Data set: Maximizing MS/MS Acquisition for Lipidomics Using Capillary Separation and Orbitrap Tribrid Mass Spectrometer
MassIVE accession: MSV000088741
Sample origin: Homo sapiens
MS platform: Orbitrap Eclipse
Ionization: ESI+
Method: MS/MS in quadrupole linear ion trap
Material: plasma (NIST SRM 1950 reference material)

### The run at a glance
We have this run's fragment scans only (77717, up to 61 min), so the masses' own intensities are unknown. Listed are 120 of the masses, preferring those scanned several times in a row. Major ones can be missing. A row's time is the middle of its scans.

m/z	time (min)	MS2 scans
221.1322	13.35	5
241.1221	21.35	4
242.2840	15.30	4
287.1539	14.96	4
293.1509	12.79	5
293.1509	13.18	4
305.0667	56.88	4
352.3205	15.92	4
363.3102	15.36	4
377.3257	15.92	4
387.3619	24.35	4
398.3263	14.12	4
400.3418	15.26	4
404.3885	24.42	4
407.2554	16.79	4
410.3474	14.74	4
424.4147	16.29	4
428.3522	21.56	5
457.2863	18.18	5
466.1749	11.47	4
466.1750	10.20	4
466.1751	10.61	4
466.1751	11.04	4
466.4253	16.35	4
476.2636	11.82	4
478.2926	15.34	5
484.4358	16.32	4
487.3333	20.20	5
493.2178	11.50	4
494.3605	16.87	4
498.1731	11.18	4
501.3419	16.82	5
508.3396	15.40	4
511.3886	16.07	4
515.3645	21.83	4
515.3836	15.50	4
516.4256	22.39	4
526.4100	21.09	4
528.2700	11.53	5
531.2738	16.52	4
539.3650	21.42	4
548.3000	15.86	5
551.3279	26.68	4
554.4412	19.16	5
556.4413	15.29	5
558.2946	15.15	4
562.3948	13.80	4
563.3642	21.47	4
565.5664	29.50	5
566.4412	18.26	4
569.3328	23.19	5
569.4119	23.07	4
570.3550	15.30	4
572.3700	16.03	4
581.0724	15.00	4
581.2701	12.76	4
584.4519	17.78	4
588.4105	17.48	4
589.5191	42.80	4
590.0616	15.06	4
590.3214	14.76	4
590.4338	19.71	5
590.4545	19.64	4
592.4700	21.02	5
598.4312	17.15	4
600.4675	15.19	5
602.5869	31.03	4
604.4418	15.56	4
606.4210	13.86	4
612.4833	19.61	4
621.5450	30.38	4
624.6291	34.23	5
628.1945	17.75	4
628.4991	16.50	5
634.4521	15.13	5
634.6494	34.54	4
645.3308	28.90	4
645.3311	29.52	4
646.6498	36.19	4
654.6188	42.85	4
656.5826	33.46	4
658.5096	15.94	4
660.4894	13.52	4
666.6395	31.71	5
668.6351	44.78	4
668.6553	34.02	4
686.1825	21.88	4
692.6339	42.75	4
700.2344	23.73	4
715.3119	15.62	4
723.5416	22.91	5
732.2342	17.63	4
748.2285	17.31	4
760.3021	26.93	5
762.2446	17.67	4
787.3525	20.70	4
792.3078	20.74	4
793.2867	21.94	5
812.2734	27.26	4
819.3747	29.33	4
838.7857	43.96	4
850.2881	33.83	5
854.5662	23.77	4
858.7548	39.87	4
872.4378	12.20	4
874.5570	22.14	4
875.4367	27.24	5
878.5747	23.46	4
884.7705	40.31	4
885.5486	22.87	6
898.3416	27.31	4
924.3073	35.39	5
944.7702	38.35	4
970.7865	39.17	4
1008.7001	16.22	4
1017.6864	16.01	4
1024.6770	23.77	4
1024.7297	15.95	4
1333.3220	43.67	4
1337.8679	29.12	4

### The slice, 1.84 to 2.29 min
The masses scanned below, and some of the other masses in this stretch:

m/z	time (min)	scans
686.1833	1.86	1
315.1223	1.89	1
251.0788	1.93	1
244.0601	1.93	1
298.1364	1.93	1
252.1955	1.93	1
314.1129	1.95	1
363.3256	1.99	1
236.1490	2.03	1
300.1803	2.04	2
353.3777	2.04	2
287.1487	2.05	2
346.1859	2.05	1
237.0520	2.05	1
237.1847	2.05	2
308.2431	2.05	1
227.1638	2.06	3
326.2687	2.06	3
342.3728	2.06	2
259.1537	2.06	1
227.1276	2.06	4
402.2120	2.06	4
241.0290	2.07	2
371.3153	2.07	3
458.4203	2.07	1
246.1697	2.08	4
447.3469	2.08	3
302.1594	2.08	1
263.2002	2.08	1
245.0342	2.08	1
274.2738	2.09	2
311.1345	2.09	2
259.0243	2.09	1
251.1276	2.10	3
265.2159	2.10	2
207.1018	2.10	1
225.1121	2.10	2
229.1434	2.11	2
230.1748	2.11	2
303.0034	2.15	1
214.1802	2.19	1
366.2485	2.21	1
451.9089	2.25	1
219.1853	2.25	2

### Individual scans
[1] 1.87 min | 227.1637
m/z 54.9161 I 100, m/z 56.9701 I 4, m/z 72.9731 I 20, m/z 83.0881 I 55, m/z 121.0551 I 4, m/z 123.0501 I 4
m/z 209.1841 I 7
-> The ion is C13H23O3+. This scan alone may not settle the call. Much of the strong signal is not assigned to this ion.

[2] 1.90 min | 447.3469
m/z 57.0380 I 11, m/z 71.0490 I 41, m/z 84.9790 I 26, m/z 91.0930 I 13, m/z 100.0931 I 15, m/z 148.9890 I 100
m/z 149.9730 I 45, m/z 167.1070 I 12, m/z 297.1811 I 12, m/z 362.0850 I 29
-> Tentative composition C28H47O4+. Much of the strong signal is not assigned to this ion.

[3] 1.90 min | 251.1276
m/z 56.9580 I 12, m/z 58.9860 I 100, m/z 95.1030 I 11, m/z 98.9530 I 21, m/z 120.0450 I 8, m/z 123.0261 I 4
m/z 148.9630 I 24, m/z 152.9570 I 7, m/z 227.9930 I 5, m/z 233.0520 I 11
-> The ion is C14H19O4+. This scan alone may not settle the call. Much of the strong signal is not assigned to this ion.

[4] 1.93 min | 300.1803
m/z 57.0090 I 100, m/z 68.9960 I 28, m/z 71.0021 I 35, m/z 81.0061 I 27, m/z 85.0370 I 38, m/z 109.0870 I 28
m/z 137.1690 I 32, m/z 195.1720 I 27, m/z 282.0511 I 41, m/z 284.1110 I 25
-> Unknown.

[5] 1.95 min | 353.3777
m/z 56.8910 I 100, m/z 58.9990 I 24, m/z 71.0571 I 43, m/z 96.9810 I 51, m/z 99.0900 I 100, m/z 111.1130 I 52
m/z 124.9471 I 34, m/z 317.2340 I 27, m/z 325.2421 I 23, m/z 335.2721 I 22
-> Unknown.

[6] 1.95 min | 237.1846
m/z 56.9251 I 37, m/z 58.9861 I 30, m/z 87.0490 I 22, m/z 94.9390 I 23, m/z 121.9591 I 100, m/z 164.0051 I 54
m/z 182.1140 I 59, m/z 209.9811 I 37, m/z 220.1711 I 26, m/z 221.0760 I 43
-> Tentative composition C15H25O2+. This scan alone may not settle the call. Much of the strong signal is not assigned to this ion.

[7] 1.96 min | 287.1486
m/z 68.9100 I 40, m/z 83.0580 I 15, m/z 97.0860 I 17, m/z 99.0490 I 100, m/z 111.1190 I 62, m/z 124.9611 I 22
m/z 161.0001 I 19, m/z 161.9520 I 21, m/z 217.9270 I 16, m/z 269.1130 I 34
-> No annotation.

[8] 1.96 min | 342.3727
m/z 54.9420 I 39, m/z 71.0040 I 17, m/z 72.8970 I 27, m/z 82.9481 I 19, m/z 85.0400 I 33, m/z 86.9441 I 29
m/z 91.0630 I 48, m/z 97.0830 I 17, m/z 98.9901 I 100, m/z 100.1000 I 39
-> No confident match or formula.

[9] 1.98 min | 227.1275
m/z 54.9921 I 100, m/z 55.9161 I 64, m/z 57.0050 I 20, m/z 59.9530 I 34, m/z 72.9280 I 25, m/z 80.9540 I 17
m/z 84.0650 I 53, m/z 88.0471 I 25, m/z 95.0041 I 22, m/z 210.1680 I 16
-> The ion is C12H19O4+. This scan alone may not settle the call. Much of the strong signal is not assigned to this ion.

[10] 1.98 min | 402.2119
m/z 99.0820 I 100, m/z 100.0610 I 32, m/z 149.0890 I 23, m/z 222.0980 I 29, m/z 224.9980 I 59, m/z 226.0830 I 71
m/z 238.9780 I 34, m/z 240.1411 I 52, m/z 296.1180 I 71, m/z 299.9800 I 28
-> Likely siloxane background ion. This scan alone may not settle the call. (p = 0.93)

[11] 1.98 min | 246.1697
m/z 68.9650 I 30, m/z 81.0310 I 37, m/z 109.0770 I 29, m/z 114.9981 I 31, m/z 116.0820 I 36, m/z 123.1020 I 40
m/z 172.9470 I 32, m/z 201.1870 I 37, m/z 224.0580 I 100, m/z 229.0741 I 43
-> Tentative composition C12H24NO4+. Much of the strong signal is not assigned to this ion.

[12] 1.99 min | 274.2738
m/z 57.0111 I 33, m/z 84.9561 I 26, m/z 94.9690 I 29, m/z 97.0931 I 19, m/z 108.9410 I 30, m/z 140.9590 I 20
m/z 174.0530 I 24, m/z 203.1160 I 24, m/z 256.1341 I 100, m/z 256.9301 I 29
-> Tentative composition C16H36NO2+. Much of the strong signal is not assigned to this ion.

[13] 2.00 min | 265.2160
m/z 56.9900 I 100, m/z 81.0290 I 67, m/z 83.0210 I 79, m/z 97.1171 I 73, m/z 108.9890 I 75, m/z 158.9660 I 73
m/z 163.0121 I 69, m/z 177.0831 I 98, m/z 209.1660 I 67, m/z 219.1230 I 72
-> Unknown.

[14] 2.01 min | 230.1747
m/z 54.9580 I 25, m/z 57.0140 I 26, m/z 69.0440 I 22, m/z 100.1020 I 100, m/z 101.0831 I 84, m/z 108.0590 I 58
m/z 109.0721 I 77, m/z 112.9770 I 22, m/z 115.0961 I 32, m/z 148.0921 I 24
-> Tentative composition C12H24NO3+.

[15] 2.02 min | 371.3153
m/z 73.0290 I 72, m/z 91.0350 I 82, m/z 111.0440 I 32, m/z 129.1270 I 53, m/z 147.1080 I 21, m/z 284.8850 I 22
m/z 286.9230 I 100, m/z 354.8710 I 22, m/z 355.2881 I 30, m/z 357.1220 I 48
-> Tentative composition C22H43O4+. Much of the strong signal is not assigned to this ion.

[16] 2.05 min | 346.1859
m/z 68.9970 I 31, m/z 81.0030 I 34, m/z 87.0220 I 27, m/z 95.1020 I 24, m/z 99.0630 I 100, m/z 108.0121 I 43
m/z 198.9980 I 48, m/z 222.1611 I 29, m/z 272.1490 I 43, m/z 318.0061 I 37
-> No annotation.

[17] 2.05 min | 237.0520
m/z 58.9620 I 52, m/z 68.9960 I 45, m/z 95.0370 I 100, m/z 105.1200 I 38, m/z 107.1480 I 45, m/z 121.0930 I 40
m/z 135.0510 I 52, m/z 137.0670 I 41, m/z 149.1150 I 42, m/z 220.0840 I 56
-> Unassigned.

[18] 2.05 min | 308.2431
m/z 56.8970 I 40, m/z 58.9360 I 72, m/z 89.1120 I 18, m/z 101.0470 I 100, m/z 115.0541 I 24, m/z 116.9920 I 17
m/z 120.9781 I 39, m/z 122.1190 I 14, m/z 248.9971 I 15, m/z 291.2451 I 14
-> No confident match or formula.

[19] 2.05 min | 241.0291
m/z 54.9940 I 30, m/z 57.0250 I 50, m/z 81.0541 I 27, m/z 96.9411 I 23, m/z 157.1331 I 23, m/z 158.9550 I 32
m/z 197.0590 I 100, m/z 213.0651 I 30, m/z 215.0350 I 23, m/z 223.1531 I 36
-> Tentative composition C12H10NaO2S+. Another ion of the same compound would help confirm this. Much of the strong signal is not assigned to this ion.

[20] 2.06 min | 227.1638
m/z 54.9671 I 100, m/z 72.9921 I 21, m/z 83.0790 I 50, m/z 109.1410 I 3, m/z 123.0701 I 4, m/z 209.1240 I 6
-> Tentative composition C13H23O3+. This scan alone may not settle the call. Much of the strong signal is not assigned to this ion.

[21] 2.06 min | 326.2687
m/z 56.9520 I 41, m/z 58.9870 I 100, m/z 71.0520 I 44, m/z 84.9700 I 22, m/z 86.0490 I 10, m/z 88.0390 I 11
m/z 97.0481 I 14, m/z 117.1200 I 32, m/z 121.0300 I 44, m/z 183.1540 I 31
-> Tentative composition C19H36NO3+. This scan alone may not settle the call. Much of the strong signal is not assigned to this ion.

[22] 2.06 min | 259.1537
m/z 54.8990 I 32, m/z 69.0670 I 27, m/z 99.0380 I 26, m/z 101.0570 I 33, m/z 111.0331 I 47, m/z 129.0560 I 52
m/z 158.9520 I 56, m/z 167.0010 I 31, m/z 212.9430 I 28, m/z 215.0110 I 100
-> No annotation.

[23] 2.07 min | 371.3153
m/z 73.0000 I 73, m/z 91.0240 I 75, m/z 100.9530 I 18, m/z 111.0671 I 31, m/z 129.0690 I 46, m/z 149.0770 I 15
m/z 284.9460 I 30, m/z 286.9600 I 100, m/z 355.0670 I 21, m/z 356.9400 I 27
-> Not annotated.

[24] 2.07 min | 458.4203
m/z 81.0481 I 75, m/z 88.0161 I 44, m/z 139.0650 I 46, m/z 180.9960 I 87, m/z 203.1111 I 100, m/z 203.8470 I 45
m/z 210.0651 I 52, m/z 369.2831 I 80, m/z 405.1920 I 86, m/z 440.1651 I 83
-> Tentative composition C27H56NO4+. Much of the strong signal is not assigned to this ion.

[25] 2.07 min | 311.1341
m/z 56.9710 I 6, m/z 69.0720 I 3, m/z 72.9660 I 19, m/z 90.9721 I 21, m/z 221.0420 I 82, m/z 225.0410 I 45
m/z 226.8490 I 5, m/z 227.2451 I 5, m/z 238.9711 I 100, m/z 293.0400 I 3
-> Likely siloxane background ion. This scan alone may not settle the call. (p = 0.93)

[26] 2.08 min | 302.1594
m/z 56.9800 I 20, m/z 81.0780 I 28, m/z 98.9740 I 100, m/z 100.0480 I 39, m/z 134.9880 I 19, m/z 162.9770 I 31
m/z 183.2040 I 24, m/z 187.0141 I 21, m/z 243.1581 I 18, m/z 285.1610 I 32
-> Tentative composition C14H24NO6+. This scan alone may not settle the call. Much of the strong signal is not assigned to this ion.

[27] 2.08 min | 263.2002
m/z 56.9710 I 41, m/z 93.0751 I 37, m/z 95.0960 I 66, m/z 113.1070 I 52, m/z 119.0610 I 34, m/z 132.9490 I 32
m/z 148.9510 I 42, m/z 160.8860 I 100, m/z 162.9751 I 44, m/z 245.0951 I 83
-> No annotation.

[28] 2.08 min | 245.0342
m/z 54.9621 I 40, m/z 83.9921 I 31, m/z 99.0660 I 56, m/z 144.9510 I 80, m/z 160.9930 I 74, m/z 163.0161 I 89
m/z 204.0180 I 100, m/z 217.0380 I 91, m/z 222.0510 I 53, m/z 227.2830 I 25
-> Neutral losses: CO to 217.0380.

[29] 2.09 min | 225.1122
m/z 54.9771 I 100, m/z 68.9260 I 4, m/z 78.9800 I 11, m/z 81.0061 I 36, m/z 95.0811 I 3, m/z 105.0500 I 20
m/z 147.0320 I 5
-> The ion is C12H17O4+. This scan alone may not settle the call. Much of the strong signal is not assigned to this ion.

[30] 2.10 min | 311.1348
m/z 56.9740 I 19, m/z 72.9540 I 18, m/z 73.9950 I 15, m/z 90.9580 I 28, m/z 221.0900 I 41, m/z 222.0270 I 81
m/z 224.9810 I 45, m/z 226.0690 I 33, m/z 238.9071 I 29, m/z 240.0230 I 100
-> Likely siloxane background ion. This scan alone may not settle the call. (p = 0.93)

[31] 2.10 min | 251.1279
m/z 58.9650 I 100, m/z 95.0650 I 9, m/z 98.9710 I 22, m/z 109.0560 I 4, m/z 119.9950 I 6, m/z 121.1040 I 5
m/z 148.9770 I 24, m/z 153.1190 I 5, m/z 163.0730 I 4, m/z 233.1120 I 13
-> The ion is C14H19O4+. This scan alone may not settle the call. Much of the strong signal is not assigned to this ion.

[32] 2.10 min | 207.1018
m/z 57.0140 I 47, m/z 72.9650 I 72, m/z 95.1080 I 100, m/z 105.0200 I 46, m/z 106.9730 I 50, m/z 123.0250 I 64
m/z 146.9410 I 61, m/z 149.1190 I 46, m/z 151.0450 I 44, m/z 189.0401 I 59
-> Tentative composition C12H15O3+. Another ion of the same compound would help confirm this. Much of the strong signal is not assigned to this ion.

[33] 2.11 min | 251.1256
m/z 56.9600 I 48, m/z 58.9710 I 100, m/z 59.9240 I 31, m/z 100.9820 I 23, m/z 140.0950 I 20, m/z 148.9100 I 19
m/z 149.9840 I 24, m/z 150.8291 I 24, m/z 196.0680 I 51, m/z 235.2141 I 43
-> Tentative composition C12H20NaO4+. Another ion of the same compound would help confirm this. Much of the strong signal is not assigned to this ion.

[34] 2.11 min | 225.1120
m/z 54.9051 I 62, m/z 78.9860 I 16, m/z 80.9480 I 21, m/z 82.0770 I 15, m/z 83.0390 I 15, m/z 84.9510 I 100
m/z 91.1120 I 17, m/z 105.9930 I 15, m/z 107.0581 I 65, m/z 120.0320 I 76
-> The ion is C12H17O4+. This scan alone may not settle the call. Much of the strong signal is not assigned to this ion.

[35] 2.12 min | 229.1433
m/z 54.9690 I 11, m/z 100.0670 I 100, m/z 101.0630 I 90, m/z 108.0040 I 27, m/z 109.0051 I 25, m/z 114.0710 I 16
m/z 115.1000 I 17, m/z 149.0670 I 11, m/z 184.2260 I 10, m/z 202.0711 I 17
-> Tentative composition C12H21O4+. Another ion of the same compound would help confirm this. Much of the strong signal is not assigned to this ion.

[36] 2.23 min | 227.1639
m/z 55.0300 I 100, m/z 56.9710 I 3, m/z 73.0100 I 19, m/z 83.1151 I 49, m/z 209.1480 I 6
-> The ion is C13H23O3+. This scan alone may not settle the call. Much of the strong signal is not assigned to this ion.

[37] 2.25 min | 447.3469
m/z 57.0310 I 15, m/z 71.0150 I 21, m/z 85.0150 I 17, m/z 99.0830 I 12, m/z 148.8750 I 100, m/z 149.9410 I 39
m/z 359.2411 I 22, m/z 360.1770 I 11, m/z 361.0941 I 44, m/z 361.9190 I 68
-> Tentative composition C28H47O4+. Much of the strong signal is not assigned to this ion.

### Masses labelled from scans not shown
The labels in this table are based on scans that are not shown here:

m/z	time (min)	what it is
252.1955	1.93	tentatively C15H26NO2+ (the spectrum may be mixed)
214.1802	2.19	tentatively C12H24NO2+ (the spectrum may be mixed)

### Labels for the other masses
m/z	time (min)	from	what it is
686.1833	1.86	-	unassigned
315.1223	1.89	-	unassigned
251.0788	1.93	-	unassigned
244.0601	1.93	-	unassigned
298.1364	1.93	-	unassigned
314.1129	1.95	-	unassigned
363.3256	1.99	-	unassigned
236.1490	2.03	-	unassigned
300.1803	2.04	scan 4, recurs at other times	unassigned (perhaps background, or a peak's tail)
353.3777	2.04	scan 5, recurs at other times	unassigned (perhaps background, or a peak's tail)
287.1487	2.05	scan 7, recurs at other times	unassigned (perhaps background, or a peak's tail)
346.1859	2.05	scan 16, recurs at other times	unassigned (perhaps background, or a peak's tail)
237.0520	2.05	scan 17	unassigned
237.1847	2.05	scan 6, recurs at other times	tentatively C15H25O2+ (the spectrum may be mixed) (perhaps background, or a peak's tail)
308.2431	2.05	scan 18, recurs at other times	unassigned (perhaps background, or a peak's tail)
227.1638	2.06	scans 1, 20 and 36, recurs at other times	probably C13H23O3+ (the spectrum may be mixed) (perhaps background, or a peak's tail)
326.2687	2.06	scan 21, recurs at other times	tentatively C19H36NO3+ (the spectrum may be mixed) (perhaps background, or a peak's tail)
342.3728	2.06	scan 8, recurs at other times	unassigned (perhaps background, or a peak's tail)
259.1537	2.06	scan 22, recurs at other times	unassigned (perhaps background, or a peak's tail)
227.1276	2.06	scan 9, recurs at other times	probably C12H19O4+ (the spectrum may be mixed) (perhaps background, or a peak's tail)
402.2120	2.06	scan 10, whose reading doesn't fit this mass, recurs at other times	unassigned (perhaps background, or a peak's tail)
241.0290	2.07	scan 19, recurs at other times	tentatively C12H10NaO2S+ (the spectrum may be mixed) (perhaps background, or a peak's tail)
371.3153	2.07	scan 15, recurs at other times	tentatively C22H43O4+ (the spectrum may be mixed) (perhaps background, or a peak's tail)
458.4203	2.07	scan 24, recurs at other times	tentatively C27H56NO4+ (the spectrum may be mixed) (perhaps background, or a peak's tail)
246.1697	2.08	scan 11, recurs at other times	tentatively C12H24NO4+ (the spectrum may be mixed) (perhaps background, or a peak's tail)
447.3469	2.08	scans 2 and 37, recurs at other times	tentatively C28H47O4+ (the spectrum may be mixed) (perhaps background, or a peak's tail)
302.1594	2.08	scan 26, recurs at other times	tentatively C14H24NO6+ (the spectrum may be mixed) (perhaps background, or a peak's tail)
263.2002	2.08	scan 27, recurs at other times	unassigned (perhaps background, or a peak's tail)
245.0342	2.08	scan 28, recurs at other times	unassigned (perhaps background, or a peak's tail)
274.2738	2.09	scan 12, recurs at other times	tentatively C16H36NO2+ (the spectrum may be mixed) (perhaps background, or a peak's tail)
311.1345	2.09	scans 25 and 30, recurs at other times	probably a siloxane background ion (perhaps background, or a peak's tail)
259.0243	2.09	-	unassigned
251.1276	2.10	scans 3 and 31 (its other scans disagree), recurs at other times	probably C14H19O4+ (the spectrum may be mixed) (perhaps background, or a peak's tail)
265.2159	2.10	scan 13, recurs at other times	unassigned (perhaps background, or a peak's tail)
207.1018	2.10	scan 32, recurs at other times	tentatively C12H15O3+ (the spectrum may be mixed) (perhaps background, or a peak's tail)
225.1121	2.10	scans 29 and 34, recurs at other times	probably C12H17O4+ (the spectrum may be mixed) (perhaps background, or a peak's tail)
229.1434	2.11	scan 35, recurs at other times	tentatively C12H21O4+ (the spectrum may be mixed) (perhaps background, or a peak's tail)
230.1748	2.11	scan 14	tentatively C12H24NO3+
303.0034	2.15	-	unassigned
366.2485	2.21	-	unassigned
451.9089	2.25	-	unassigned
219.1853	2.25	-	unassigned